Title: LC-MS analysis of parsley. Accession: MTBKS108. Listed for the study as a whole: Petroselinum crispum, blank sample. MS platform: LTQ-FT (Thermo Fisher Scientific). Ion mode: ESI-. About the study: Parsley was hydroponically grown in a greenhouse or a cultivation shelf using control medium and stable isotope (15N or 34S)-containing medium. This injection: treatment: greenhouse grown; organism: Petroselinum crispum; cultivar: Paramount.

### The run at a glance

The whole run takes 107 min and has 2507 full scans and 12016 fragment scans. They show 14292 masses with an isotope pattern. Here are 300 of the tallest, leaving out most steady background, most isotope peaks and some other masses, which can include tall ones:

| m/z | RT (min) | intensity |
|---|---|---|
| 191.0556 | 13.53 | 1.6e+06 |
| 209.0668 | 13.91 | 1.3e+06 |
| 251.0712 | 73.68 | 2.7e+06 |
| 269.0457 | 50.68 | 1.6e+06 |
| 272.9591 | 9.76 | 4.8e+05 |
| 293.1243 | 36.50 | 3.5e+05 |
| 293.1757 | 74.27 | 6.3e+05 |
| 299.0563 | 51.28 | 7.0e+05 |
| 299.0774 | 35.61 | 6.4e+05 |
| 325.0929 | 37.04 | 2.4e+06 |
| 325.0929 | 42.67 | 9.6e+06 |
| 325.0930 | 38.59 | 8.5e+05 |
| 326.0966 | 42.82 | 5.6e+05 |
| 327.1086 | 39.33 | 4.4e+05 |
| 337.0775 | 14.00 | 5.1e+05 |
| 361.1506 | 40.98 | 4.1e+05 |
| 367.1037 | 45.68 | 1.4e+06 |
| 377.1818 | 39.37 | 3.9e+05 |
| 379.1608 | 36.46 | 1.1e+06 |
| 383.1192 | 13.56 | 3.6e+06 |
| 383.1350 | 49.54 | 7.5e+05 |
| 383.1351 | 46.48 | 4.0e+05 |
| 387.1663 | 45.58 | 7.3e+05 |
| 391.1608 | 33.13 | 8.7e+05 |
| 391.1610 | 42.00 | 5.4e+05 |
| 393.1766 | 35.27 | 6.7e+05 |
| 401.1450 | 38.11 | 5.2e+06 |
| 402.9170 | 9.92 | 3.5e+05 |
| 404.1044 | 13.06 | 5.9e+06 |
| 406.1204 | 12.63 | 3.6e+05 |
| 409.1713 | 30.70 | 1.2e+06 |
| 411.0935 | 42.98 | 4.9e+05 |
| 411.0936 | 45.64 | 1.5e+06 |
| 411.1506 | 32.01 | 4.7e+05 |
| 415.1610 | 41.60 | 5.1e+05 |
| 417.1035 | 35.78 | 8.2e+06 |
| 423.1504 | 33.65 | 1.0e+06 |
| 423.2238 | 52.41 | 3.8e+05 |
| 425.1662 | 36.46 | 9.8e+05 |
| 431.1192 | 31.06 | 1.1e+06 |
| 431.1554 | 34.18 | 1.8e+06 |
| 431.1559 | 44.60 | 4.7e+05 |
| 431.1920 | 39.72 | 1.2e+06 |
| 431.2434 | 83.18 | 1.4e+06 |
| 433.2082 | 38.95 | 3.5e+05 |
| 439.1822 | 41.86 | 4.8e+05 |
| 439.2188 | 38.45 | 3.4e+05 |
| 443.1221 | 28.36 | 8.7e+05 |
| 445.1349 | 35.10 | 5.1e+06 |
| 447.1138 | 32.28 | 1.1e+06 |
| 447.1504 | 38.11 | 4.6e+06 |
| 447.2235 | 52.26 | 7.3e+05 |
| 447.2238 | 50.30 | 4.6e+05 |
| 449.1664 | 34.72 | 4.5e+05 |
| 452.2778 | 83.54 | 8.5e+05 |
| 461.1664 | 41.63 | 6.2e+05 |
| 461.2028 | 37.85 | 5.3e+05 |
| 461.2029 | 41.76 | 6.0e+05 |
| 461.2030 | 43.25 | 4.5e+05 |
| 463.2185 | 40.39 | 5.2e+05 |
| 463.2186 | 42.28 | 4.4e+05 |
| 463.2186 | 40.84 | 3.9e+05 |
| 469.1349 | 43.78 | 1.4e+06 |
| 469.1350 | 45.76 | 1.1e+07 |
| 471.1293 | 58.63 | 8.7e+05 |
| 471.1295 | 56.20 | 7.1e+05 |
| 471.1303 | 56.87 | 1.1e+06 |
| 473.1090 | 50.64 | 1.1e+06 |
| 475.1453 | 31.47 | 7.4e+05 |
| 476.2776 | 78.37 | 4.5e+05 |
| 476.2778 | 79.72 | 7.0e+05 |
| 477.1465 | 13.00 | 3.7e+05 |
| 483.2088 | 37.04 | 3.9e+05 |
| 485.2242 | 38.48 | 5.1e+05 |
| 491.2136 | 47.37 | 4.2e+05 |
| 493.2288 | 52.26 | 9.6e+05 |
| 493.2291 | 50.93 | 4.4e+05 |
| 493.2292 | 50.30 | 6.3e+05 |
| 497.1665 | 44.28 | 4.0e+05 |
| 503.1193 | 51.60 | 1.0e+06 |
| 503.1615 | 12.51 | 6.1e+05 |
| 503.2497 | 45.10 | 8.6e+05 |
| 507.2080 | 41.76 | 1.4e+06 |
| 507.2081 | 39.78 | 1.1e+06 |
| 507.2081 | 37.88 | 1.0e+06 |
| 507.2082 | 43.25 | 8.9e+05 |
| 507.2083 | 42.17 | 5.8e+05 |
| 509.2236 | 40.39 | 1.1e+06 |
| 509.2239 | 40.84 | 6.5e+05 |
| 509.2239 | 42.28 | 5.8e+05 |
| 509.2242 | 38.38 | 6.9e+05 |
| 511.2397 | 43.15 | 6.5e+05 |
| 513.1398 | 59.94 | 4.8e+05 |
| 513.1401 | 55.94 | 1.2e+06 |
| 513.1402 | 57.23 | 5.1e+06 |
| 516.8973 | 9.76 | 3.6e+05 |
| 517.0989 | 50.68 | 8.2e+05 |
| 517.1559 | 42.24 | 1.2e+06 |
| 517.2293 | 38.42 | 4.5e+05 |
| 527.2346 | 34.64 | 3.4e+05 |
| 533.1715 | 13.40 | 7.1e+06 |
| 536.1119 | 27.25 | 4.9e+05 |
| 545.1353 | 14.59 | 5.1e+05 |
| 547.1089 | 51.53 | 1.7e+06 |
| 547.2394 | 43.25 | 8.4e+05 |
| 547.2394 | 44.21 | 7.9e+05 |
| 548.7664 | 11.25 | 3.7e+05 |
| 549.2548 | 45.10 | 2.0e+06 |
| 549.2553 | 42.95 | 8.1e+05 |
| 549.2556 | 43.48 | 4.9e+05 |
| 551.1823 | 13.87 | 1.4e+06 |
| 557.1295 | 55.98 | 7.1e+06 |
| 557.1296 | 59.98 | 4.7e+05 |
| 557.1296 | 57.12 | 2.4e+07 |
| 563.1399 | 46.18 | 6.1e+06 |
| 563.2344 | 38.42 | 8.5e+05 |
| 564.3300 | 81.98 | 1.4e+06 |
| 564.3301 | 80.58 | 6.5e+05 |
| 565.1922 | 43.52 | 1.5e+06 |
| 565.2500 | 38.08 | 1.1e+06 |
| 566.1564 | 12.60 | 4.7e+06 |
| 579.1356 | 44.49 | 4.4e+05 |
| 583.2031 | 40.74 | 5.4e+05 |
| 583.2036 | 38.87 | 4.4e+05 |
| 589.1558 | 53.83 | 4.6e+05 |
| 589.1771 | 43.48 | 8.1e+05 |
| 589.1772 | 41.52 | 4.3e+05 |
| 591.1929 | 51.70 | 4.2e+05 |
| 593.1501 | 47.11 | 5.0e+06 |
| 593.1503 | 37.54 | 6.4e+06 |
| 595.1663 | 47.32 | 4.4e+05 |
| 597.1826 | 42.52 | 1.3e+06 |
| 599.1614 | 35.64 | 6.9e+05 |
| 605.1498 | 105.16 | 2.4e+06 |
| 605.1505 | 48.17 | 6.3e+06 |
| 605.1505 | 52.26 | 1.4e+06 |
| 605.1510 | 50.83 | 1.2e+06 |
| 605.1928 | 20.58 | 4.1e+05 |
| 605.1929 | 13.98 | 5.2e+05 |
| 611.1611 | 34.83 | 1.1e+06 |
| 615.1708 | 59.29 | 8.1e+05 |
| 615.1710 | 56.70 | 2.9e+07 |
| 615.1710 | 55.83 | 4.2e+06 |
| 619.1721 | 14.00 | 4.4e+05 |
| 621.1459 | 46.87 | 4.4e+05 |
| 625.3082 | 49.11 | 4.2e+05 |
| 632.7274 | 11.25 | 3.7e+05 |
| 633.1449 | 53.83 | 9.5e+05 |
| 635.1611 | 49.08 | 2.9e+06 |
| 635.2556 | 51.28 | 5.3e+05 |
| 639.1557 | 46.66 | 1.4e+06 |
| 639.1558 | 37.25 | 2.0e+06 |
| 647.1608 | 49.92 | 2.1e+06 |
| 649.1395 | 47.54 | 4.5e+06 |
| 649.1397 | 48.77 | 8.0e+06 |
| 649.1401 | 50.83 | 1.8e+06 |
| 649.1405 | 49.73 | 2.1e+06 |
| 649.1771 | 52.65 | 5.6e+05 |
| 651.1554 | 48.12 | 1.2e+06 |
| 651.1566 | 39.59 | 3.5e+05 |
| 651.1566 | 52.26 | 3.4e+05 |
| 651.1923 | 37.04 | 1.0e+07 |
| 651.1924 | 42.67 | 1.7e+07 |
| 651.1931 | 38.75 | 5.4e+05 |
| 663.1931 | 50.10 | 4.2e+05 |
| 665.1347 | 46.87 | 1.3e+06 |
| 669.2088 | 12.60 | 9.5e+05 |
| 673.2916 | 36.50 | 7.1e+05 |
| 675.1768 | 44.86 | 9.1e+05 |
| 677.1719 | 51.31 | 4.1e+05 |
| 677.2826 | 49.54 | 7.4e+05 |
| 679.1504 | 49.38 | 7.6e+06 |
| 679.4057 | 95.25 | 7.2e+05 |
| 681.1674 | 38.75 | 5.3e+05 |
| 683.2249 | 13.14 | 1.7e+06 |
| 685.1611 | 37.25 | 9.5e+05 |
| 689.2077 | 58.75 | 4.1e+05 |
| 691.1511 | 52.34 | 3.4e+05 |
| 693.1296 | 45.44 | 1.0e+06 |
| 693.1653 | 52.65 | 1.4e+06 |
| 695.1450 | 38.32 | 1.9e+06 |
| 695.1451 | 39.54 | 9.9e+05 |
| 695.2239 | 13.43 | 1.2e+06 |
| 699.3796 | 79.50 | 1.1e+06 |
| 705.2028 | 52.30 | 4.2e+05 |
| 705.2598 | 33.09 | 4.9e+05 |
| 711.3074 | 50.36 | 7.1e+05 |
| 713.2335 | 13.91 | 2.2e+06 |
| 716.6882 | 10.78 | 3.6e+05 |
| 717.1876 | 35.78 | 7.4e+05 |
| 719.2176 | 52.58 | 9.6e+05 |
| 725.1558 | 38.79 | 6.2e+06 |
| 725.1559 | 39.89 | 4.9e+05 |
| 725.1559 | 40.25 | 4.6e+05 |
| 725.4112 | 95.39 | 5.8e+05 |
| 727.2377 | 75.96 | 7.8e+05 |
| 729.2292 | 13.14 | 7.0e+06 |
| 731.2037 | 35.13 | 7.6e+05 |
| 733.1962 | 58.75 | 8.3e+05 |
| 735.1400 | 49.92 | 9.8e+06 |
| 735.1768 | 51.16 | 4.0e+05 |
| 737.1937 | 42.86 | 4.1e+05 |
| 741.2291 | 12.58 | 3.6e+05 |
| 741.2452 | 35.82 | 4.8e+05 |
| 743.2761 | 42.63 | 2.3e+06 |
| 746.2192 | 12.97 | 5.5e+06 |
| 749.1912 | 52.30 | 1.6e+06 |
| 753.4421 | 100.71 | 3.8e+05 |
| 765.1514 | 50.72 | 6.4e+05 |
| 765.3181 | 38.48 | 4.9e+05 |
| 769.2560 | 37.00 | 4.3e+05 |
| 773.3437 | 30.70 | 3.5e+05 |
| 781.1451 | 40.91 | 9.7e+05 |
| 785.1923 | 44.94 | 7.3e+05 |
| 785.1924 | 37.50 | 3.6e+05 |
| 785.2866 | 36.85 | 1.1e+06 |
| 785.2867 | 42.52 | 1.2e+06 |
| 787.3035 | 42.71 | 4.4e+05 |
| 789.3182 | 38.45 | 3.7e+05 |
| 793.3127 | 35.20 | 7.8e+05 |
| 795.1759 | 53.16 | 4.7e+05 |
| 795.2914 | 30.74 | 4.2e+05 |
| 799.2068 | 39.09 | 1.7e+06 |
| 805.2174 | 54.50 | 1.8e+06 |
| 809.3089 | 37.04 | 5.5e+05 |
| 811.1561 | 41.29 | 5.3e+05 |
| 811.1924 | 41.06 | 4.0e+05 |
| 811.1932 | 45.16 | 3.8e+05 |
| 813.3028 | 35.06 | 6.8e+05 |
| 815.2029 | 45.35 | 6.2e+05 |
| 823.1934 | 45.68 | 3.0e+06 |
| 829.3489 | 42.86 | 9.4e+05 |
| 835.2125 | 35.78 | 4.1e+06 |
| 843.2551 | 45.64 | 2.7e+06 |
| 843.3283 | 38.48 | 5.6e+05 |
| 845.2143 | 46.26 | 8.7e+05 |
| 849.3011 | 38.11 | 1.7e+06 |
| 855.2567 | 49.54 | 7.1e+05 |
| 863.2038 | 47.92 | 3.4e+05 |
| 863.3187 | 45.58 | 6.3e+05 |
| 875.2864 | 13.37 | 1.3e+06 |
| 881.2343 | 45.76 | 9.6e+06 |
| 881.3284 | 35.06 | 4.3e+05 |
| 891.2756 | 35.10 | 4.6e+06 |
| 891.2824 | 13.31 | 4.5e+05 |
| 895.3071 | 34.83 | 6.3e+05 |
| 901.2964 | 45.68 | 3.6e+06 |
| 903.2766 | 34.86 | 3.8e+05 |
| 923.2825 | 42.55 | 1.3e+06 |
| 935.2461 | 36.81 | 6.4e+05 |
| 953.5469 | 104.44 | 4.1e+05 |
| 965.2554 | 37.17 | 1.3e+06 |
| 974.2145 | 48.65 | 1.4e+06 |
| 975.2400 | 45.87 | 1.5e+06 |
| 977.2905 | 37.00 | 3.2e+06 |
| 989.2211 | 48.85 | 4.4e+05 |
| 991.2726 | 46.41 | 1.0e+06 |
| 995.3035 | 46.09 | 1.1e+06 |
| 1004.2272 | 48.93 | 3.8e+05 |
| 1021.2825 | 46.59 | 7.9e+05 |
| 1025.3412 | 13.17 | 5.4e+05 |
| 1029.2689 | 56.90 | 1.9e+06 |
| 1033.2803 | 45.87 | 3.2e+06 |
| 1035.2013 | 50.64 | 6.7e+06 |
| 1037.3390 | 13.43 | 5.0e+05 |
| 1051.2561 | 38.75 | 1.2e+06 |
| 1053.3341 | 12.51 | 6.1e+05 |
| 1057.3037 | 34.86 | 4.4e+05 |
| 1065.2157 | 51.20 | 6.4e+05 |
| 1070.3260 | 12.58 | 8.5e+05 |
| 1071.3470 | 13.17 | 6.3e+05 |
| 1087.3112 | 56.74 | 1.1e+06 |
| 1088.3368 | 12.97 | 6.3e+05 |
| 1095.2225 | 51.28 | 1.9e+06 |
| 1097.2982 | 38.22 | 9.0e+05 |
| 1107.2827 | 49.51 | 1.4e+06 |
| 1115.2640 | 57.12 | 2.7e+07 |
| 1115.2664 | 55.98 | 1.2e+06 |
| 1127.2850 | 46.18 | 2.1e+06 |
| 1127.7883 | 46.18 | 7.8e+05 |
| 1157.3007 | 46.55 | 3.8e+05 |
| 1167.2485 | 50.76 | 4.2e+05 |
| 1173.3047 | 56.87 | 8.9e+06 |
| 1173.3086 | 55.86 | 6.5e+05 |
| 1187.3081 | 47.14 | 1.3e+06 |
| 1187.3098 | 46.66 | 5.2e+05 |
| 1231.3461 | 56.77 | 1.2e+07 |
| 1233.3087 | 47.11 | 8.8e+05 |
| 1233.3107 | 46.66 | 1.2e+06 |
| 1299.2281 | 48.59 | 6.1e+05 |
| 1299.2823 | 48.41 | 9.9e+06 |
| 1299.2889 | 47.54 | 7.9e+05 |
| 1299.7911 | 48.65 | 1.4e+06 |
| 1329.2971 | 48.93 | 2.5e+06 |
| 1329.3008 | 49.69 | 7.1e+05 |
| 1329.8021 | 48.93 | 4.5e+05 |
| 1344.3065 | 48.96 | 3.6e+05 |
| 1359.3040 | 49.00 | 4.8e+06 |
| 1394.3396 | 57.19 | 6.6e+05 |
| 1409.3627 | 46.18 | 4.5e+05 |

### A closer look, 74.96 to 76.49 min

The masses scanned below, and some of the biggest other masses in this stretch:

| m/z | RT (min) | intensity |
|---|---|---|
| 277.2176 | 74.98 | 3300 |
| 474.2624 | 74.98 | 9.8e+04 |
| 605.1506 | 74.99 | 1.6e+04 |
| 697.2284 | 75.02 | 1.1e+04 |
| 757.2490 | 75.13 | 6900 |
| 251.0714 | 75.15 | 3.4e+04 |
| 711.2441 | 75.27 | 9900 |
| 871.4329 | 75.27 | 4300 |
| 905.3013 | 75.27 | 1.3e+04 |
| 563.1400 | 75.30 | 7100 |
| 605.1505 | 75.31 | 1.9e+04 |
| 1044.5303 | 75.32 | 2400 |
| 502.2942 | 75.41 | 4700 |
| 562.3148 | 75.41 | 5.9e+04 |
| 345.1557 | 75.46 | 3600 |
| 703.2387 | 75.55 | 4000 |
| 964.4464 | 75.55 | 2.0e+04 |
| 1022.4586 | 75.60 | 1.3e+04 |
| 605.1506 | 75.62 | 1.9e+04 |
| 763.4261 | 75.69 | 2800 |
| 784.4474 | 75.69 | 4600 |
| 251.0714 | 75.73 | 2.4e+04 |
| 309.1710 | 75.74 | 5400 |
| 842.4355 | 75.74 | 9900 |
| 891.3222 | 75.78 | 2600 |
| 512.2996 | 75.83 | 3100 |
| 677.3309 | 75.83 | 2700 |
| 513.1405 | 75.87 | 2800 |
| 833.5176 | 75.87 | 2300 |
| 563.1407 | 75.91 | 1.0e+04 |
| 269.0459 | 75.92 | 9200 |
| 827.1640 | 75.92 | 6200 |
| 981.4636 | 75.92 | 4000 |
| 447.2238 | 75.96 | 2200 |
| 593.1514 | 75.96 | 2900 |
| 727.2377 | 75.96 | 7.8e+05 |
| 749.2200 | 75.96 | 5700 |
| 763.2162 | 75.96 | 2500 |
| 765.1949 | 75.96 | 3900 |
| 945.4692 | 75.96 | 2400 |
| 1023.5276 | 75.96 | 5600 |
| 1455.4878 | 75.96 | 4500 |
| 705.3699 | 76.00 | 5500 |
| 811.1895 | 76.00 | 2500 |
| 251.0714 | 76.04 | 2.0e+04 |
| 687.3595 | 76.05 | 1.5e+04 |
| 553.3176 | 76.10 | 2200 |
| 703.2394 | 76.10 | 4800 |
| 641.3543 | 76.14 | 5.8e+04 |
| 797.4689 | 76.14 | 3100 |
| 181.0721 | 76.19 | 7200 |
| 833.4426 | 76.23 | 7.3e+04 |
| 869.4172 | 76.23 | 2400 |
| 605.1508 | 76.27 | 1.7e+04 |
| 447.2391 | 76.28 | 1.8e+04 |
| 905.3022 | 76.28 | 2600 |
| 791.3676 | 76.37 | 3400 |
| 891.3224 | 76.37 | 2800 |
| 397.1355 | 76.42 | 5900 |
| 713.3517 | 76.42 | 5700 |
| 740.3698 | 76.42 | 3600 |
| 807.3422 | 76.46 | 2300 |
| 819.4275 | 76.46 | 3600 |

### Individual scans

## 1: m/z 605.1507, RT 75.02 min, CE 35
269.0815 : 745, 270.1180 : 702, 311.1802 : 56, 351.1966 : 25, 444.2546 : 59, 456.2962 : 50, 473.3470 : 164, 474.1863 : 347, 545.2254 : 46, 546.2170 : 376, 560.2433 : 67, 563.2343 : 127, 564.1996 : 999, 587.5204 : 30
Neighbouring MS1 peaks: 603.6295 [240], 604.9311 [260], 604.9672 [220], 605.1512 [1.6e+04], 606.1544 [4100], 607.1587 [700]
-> Best ion formula, uncertain: C28H29O15-. Much of the strong signal is not assigned to this ion.

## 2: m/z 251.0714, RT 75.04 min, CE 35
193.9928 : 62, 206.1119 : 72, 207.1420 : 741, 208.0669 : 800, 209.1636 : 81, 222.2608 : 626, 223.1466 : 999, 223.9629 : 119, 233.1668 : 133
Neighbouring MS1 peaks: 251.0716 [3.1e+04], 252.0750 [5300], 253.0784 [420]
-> Best ion formula, uncertain: C16H11O3-. A better scan would help confirm this.

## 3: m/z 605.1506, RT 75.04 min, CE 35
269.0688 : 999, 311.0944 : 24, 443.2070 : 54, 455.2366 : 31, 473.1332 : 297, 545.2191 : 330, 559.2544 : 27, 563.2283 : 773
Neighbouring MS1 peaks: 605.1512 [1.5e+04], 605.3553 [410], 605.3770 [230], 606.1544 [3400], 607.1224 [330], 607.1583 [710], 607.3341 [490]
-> Best ion formula, uncertain: C28H29O15-. A better scan would help confirm this.

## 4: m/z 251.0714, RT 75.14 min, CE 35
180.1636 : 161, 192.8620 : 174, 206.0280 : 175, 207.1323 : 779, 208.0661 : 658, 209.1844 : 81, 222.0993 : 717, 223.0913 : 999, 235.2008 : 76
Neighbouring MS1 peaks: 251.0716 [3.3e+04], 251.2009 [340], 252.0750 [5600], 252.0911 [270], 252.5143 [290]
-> Best ion formula, uncertain: C16H11O3-. A better scan would help confirm this.

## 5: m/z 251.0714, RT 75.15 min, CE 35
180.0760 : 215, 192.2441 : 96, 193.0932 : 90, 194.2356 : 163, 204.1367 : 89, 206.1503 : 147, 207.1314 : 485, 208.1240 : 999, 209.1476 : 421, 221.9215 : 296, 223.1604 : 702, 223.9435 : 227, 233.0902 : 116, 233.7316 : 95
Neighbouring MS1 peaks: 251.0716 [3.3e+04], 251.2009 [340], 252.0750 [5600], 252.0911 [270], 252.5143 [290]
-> Best ion formula, uncertain: C16H11O3-. A better scan would help confirm this.

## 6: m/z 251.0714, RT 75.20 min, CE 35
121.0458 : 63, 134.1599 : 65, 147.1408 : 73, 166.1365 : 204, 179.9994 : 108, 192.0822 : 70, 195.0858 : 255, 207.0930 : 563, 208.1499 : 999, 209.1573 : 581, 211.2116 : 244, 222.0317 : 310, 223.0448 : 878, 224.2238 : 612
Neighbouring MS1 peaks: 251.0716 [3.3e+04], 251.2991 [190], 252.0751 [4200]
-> Best ion formula, uncertain: C16H11O3-. A better scan would help confirm this.

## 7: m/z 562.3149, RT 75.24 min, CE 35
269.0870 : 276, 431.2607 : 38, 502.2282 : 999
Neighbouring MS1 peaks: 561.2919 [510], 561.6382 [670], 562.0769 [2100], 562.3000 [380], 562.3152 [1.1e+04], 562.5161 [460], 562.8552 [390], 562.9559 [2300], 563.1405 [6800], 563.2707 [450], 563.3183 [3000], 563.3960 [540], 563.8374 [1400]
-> Best ion formula, uncertain: C27H49NO9P-. Much of the strong signal is not assigned to this ion.

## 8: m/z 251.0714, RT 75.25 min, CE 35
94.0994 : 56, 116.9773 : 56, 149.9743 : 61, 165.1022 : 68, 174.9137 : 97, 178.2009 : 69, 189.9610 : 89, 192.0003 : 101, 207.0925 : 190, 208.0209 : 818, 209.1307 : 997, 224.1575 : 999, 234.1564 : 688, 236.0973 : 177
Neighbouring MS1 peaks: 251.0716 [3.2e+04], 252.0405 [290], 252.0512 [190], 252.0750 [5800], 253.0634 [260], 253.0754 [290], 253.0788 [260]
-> Best ion formula, uncertain: C16H11O3-. A better scan would help confirm this.

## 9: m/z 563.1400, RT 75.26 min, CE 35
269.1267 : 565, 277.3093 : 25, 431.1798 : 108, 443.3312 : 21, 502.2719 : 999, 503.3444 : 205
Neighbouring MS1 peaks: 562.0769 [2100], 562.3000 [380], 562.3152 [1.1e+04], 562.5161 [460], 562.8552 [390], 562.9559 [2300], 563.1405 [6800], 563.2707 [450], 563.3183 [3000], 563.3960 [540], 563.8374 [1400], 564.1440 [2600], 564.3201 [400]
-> Best ion formula, uncertain: C26H27O14-. A better scan would help confirm this. Much of the strong signal is not assigned to this ion. The spectrum may be mixed.

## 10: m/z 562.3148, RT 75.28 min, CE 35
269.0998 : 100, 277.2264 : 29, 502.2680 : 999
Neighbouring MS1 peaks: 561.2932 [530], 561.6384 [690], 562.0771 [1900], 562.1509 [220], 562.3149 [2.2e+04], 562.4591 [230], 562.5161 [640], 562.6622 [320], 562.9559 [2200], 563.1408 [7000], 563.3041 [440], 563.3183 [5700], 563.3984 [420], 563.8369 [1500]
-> Tentatively the lipid LPC 18:3 (C26H48NO7P, [M+HCOO]-). A better scan would help confirm this.
Annotated peaks:
- m/z 502.2680 C25H43O8P-•

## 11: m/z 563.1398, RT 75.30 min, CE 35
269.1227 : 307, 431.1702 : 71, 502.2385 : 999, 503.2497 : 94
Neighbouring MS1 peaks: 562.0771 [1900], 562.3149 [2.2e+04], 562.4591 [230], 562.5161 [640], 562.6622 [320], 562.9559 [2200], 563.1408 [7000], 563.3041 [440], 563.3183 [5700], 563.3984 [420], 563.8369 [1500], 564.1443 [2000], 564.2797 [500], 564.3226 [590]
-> Best ion formula, uncertain: C26H27O14-. A better scan would help confirm this. Much of the strong signal is not assigned to this ion. The spectrum may be mixed.

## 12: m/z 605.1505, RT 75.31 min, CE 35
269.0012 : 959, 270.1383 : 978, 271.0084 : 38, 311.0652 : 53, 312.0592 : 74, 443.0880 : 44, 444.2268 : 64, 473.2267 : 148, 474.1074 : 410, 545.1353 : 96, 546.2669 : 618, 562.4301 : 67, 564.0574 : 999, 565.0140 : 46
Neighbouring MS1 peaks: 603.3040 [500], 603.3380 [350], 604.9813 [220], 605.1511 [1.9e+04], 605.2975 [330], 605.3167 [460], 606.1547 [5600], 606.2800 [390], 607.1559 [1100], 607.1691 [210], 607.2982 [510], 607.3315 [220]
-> Best ion formula, uncertain: C28H29O15-. A better scan would help confirm this. Much of the strong signal is not assigned to this ion.

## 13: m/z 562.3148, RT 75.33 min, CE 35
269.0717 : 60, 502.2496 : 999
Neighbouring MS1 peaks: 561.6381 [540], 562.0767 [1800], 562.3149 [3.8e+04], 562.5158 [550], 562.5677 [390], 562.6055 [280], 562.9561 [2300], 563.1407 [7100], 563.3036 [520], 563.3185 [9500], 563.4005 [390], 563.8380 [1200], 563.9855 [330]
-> Best ion formula, uncertain: C27H49NO9P-. A better scan would help confirm this. Much of the strong signal is not assigned to this ion.

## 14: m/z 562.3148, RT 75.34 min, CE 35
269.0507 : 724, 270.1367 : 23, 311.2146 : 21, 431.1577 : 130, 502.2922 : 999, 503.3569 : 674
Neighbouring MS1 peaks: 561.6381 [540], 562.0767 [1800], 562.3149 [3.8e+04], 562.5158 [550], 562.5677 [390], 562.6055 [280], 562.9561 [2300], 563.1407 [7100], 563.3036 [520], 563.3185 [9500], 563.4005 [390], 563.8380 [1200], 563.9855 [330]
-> Best ion formula, uncertain: C27H49NO9P-.

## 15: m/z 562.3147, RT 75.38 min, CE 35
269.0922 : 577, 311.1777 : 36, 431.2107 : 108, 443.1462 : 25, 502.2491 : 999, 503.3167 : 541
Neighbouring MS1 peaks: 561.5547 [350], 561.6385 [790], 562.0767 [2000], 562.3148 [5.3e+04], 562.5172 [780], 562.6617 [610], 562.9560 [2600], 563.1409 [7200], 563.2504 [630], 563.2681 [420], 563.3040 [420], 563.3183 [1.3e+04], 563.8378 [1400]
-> Best ion formula, uncertain: C27H49NO9P-. A better scan would help confirm this.

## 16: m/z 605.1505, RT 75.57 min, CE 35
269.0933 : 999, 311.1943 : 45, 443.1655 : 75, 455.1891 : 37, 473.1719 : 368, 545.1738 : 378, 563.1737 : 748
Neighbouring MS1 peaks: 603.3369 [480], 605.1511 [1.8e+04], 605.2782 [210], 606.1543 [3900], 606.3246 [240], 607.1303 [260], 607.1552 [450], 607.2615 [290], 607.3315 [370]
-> Best ion formula, uncertain: C28H29O15-. A better scan would help confirm this. Much of the strong signal is not assigned to this ion.

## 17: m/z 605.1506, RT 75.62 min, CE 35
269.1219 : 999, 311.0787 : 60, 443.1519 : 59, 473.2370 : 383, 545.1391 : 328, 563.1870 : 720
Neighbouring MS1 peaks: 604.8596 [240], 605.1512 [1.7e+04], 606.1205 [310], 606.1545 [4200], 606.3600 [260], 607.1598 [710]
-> Best ion formula, uncertain: C28H29O15-. A better scan would help confirm this. Much of the strong signal is not assigned to this ion.

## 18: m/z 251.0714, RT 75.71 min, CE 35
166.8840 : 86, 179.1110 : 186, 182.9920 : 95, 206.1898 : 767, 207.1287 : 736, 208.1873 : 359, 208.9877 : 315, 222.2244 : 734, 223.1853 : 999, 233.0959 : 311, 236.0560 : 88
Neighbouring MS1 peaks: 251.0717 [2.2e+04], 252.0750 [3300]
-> Best ion formula, uncertain: C16H11O3-.

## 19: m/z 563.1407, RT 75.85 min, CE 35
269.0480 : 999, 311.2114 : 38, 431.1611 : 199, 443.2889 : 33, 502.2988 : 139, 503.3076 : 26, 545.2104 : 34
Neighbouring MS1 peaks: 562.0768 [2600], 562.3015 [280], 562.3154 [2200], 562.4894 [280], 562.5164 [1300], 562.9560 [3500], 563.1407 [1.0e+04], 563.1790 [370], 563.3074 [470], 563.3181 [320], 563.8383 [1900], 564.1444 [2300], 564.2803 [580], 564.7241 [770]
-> Best ion formula, uncertain: C26H27O14-. A better scan would help confirm this.

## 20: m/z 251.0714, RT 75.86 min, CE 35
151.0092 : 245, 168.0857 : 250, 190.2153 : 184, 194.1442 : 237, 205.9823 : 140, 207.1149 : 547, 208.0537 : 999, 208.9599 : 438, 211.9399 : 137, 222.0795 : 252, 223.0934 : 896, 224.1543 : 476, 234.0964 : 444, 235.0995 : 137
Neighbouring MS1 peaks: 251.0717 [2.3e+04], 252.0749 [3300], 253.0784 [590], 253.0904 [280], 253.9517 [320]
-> Best ion formula, uncertain: C16H11O3-. Much of the strong signal is not assigned to this ion.

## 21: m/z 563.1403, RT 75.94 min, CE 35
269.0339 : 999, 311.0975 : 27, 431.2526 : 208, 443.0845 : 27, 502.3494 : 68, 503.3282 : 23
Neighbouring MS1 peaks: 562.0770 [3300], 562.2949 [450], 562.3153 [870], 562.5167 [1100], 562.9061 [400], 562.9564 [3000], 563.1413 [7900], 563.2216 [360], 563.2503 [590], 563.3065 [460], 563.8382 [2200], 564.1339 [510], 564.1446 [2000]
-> Best ion formula, uncertain: C26H27O14-. A better scan would help confirm this. Much of the strong signal is not assigned to this ion. The spectrum may be mixed.

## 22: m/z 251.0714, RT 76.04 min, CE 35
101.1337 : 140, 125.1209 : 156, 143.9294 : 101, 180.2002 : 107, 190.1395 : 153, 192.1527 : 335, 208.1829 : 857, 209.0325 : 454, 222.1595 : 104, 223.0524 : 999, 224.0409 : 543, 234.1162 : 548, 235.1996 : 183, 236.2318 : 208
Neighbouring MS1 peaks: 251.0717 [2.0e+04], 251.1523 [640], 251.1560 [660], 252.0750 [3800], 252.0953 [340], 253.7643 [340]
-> Ion formula C16H11O3-; adduct and structure open. A better scan would help confirm this. Much of the strong signal is not assigned to this ion.

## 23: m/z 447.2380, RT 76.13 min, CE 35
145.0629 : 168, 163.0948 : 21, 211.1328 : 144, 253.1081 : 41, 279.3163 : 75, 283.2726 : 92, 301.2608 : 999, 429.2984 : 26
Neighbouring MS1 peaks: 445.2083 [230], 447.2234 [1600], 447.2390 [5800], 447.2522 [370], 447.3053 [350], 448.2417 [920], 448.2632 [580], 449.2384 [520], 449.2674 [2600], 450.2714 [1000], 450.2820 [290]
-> Best ion formula, uncertain: C25H35O7-. A better scan would help confirm this. Much of the strong signal is not assigned to this ion.

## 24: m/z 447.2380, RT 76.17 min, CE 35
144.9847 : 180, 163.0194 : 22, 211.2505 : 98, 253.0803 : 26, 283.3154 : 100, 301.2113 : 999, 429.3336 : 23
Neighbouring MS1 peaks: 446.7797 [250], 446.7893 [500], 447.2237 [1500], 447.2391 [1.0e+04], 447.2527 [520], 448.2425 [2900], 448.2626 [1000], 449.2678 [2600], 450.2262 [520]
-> Best ion formula, uncertain: C25H35O7-. Much of the strong signal is not assigned to this ion.

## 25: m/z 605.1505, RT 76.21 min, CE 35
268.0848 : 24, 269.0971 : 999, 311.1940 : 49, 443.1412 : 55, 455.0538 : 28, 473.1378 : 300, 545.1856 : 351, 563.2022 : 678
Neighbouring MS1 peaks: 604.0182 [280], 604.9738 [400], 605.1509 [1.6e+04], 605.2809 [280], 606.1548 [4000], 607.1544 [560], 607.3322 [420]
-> Ion formula C28H29O15-; adduct and structure open. A better scan would help confirm this. Much of the strong signal is not assigned to this ion.

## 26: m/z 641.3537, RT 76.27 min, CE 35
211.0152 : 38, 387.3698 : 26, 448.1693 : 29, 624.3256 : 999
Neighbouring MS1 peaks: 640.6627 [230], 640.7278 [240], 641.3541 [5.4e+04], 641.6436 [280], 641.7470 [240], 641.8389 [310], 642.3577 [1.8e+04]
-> Losses from the precursor: NH3 to 624.3256. Tentative formulas, best first: C27H54N4O11P- 0.08. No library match.

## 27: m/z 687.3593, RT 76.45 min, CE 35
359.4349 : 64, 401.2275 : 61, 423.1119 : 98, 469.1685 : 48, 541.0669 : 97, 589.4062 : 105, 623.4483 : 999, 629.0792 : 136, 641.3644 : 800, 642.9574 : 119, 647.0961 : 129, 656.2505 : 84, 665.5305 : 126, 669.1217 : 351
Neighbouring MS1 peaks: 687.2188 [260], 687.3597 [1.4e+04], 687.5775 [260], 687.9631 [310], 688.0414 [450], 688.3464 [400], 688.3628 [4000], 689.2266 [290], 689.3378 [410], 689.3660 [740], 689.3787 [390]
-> Best ion formula, uncertain: C34H55O14-. Much of the strong signal is not assigned to this ion.

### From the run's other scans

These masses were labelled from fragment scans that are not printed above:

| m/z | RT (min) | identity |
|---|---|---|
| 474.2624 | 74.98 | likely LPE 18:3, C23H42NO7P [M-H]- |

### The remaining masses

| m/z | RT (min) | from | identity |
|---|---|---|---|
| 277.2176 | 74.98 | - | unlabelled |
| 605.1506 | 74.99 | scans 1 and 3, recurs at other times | tentatively C28H29O15- (the spectrum may be mixed) (perhaps background, or a peak's tail) |
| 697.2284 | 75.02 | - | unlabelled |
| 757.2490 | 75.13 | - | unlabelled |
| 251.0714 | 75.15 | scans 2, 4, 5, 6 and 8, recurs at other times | tentatively C16H11O3- (perhaps background, or a peak's tail) |
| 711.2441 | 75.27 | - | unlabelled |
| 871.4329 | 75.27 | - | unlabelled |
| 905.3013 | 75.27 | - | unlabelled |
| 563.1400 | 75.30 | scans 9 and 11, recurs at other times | tentatively C26H27O14- (the spectrum may be mixed) (perhaps background, or a peak's tail) |
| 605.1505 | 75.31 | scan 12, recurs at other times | tentatively C28H29O15- (the spectrum may be mixed) (perhaps background, or a peak's tail) |
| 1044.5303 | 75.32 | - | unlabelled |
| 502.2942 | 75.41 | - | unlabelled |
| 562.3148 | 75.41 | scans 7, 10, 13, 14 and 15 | tentatively LPC 18:3, C26H48NO7P [M+HCOO]- |
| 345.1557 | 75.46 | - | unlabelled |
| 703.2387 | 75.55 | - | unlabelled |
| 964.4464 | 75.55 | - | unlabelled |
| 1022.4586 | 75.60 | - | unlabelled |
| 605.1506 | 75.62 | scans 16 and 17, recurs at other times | tentatively C28H29O15- (the spectrum may be mixed) (perhaps background, or a peak's tail) |
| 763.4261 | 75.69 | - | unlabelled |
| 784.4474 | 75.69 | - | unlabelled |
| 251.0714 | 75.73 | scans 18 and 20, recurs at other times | tentatively C16H11O3- (perhaps background, or a peak's tail) |
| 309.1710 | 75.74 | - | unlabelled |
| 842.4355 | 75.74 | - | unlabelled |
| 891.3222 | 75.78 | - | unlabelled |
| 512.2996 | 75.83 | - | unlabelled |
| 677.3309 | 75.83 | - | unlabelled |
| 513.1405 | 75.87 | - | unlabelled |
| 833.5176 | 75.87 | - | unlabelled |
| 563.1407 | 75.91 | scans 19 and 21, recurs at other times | tentatively C26H27O14- (perhaps background, or a peak's tail) |
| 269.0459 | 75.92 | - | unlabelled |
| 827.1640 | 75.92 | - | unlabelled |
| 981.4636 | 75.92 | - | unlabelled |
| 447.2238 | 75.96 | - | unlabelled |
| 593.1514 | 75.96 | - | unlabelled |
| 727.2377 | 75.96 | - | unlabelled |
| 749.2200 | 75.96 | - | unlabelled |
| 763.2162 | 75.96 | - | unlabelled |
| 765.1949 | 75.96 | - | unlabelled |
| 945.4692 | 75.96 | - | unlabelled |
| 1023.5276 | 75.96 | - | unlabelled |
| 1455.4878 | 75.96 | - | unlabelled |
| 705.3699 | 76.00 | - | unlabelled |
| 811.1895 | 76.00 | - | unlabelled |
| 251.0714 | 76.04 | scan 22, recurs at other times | probably C16H11O3- (the spectrum may be mixed) (perhaps background, or a peak's tail) |
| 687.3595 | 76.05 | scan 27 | tentatively C34H55O14- (the spectrum may be mixed) |
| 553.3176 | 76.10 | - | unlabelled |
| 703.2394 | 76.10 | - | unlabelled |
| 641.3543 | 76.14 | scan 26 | unlabelled |
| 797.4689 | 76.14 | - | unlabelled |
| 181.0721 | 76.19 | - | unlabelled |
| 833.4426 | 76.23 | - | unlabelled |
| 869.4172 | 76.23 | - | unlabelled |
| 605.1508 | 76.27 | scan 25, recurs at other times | probably C28H29O15- (the spectrum may be mixed) (perhaps background, or a peak's tail) |
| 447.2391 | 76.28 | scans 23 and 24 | tentatively C25H35O7- (the spectrum may be mixed) |
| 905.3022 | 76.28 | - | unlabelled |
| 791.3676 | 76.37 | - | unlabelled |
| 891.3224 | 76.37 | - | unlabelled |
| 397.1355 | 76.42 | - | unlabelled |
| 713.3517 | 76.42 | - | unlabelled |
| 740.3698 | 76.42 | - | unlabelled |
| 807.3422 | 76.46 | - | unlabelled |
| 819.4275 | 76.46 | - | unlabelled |